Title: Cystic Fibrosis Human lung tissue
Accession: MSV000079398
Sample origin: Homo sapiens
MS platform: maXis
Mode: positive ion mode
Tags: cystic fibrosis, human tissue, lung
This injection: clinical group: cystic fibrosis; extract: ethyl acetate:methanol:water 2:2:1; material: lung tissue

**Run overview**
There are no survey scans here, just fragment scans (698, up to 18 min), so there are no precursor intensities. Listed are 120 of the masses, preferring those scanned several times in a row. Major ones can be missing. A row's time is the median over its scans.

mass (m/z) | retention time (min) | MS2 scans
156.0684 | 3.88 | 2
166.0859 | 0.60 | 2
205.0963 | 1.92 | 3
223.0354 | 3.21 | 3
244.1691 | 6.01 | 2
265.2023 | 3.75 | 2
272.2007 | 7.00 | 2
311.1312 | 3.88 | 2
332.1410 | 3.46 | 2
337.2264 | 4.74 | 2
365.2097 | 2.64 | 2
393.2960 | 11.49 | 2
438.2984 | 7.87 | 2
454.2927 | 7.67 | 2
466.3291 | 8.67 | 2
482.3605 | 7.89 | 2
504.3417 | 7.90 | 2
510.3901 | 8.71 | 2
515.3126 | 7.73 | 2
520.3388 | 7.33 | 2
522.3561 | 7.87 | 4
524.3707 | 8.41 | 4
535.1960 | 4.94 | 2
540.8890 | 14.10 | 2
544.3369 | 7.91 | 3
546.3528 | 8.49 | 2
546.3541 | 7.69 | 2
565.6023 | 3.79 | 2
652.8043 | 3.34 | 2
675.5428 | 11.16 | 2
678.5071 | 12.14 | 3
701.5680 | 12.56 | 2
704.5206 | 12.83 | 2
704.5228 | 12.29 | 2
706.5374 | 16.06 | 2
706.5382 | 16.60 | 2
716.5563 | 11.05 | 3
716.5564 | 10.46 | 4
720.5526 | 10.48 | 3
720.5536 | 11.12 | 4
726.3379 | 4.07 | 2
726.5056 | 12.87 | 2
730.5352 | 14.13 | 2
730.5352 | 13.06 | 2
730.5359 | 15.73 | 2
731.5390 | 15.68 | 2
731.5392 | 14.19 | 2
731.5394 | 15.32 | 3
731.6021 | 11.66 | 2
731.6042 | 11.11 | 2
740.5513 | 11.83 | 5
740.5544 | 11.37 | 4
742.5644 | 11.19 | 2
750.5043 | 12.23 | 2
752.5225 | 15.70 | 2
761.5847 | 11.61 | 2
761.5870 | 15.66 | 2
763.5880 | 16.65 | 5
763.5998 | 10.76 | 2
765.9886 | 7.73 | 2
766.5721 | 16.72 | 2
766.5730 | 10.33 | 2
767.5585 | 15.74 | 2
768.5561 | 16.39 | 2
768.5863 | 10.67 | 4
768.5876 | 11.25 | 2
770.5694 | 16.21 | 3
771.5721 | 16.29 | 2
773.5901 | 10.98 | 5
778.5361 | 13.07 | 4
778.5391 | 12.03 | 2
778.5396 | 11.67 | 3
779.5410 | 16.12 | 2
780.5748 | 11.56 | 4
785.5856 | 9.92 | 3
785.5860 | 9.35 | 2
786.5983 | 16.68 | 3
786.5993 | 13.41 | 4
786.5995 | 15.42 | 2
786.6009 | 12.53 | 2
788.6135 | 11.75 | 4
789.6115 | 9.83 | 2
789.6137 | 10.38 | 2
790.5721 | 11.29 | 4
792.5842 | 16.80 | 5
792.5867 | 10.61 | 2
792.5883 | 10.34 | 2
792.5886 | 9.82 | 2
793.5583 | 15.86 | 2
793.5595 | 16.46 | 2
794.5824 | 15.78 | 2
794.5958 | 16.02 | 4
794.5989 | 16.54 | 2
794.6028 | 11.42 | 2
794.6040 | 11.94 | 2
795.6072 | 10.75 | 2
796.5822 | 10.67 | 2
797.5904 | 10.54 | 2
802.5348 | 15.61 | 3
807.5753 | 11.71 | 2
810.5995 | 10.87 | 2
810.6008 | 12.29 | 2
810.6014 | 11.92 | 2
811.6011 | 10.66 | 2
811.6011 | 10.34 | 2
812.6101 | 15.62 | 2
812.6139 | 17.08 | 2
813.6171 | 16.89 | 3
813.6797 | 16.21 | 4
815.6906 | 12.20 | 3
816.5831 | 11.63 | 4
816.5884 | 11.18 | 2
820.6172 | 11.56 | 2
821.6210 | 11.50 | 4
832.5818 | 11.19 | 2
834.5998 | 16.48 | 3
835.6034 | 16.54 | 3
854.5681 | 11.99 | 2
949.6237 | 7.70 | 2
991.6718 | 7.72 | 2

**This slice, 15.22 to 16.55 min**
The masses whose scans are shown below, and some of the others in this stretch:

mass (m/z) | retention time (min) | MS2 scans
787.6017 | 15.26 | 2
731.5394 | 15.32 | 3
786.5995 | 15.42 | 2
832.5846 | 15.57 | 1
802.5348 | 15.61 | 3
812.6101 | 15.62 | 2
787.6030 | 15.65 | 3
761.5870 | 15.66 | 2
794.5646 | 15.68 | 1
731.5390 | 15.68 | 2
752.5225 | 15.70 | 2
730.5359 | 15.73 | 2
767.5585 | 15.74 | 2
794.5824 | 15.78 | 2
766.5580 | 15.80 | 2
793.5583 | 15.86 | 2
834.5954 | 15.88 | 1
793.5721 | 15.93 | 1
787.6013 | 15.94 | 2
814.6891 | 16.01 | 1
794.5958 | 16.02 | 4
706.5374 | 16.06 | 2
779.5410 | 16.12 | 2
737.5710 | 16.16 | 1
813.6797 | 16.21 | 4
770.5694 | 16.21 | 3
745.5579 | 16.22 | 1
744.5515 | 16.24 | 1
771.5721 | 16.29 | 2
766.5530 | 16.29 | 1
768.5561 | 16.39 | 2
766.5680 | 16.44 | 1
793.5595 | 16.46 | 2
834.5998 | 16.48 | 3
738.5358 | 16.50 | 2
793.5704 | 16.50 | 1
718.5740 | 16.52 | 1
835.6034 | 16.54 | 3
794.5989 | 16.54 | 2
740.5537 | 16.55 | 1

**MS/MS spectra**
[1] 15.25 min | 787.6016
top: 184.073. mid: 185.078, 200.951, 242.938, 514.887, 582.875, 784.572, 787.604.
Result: Ion formula C44H85NO8P+; adduct and structure open. Estimated probability 0.94. Class: Glycerophospholipids. What was isolated is the M+1 isotope of that ion.

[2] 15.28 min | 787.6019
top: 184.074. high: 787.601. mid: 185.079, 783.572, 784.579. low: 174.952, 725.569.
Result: Ion formula C44H85NO8P+; adduct and structure open. Estimated probability 0.92. Class: Glycerophospholipids. What was isolated is the M+1 isotope of that ion.

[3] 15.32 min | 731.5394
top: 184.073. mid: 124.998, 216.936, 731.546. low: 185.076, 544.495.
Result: Ion formula probably C39H76N2O8P+.

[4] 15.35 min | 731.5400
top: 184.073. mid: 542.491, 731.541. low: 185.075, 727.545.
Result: Likely the lipid PC 32:2 (C40H76NO8P, [M+H]+). What was isolated is the M+1 isotope of that ion. Estimated probability 0.80.

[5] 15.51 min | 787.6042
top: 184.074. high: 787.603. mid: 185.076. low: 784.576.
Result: Ion formula C44H85NO8P+; adduct and structure open. Estimated probability 0.96. Class: Glycerophospholipids. What was isolated is the M+1 isotope of that ion.

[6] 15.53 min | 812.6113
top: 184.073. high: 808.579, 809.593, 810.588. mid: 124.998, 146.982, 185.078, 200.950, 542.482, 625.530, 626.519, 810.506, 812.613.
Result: Likely the lipid PC 38:4 (C46H84NO8P, [M+H]+). What was isolated is the M+2 isotope of that ion. Estimated probability 0.72.

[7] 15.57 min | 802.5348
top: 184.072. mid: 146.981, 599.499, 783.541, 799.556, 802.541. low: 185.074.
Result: Ion formula probably C44H78NNaO8P+. Estimated probability 0.87.

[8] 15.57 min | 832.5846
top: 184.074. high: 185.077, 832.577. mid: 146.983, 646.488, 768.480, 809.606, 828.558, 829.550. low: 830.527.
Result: Ion formula probably C46H84NNaO8P+. Estimated probability 0.87. Class: Glycerophospholipids. Another ion of the same compound would help confirm this.
Assigned peaks: 832.577 C46H84NNaO8P+ (precursor); 646.488 C37H70NNaO4P+

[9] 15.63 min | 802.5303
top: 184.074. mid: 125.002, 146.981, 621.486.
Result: Ion formula probably C44H78NNaO8P+. Estimated probability 0.87. Class: Glycerophospholipids.

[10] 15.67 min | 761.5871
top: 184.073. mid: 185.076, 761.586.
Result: Likely the lipid PC 34:1 (C42H82NO8P, [M+H]+). What was isolated is the M+1 isotope of that ion. Estimated probability 0.83.

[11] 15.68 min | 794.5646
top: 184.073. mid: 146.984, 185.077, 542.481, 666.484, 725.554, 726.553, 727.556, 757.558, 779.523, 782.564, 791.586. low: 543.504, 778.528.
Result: Ion formula probably C45H81NO8P+. Estimated probability 0.52.
Assigned peaks: 666.484 C38H69NO6P+

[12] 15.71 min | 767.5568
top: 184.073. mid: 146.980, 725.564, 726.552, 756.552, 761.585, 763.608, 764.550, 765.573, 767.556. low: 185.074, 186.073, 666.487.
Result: Tentatively the lipid PS 33:0 (C39H76NO10P, [M+NH4]+). Estimated probability 0.65.

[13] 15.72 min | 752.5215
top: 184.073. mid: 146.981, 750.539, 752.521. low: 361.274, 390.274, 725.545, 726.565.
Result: C42H75NO8P+; most likely C42H74NO8P as [M+H]+. No structure assigned. This scan alone may not settle the call. Estimated probability 0.77.
Assigned peaks: 752.521 C42H75NO8P+ (precursor); 390.274 C20H41NO4P+; 361.274 C23H37O3+

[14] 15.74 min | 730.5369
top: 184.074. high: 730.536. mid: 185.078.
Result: phosphatidylcholine; PC 32:2; C40H76NO8P; [M+H]+. Only the total of carbons and double bonds is known.

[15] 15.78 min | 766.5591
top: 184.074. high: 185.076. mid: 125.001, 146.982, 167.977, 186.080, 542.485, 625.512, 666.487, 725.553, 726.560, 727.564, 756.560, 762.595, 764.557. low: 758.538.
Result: C40H81NO10P+; most likely C40H80NO10P as [M+H]+. No structure assigned. Estimated probability 0.83. Class: Glycerophospholipids. This scan alone may not settle the call.
Assigned peaks: 625.512 C34H74O7P+

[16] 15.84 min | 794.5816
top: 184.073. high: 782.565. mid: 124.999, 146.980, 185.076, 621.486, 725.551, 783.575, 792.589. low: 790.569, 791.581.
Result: Tentatively the lipid PC 34:1;O2 (C42H82NO10P, [M+H]+). What was isolated is the M+2 isotope of that ion. Estimated probability 0.54.

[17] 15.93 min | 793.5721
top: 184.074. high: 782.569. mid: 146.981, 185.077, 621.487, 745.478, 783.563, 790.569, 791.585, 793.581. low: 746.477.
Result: Tentatively the lipid PC 34:1;O2 (C42H82NO10P, [M+H]+). What was isolated is the M+1 isotope of that ion. Estimated probability 0.59.

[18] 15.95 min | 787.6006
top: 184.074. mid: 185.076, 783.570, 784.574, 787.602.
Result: Ion formula C44H85NO8P+; adduct and structure open. Estimated probability 0.91. Class: Glycerophospholipids. What was isolated is the M+1 isotope of that ion.

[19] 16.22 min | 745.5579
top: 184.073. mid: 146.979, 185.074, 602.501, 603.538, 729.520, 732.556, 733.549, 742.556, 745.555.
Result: Ion formula probably C41H79NO8P+.

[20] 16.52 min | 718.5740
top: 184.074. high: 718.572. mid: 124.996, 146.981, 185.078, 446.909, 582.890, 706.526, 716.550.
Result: Likely the lipid PC O-32:1 (C40H80NO7P, [M+H]+). Estimated probability 0.87.

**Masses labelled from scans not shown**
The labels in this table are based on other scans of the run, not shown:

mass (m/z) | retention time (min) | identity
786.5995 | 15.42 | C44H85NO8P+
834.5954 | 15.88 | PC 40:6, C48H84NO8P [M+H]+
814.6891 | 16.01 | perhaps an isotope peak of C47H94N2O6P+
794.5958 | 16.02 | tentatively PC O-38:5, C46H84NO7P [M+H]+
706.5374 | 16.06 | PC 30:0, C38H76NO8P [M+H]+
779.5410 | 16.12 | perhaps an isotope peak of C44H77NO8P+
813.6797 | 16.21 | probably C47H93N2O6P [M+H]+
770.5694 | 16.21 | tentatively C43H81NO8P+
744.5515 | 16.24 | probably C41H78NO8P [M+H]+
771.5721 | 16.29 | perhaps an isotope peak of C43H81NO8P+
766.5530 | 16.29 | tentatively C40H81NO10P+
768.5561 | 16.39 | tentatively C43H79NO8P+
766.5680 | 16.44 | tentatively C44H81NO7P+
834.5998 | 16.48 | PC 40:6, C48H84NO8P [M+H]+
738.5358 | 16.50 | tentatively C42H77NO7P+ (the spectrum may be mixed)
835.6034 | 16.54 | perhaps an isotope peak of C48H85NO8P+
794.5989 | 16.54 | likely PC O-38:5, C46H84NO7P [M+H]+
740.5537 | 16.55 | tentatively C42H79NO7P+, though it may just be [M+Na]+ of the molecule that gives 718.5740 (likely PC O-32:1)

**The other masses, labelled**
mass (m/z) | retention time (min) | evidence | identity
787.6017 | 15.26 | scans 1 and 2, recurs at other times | perhaps an isotope peak of C44H85NO8P+ (perhaps background, or a peak's tail)
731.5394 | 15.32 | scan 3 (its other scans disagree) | tentatively C39H76N2O8P+
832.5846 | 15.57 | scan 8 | tentatively C46H84NNaO8P+
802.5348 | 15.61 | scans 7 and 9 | tentatively C44H78NNaO8P+
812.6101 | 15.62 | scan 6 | perhaps an isotope peak of C46H85NO8P+
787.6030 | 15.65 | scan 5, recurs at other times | perhaps an isotope peak of C44H85NO8P+ (perhaps background, or a peak's tail)
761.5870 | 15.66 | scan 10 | perhaps an isotope peak of C42H83NO8P+
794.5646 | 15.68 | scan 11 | tentatively C45H81NO8P+
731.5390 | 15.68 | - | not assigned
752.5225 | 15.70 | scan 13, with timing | probably C42H74NO8P [M+H]+, though it may just be [M+Na]+ of the molecule that gives 730.5359 (PC 32:2)
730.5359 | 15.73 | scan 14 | PC 32:2, C40H76NO8P [M+H]+
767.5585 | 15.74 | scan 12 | tentatively PS 33:0, C39H76NO10P [M+NH4]+
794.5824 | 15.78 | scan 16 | perhaps an isotope peak of C42H83NO10P+
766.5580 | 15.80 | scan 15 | probably C40H80NO10P [M+H]+
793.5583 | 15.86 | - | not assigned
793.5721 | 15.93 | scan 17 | perhaps an isotope peak of C42H83NO10P+
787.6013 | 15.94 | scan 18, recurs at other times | perhaps an isotope peak of C44H85NO8P+ (perhaps background, or a peak's tail)
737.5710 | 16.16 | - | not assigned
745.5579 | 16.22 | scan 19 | perhaps an isotope peak of C41H79NO8P+
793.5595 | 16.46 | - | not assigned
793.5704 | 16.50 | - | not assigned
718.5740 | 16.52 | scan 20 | likely PC O-32:1, C40H80NO7P [M+H]+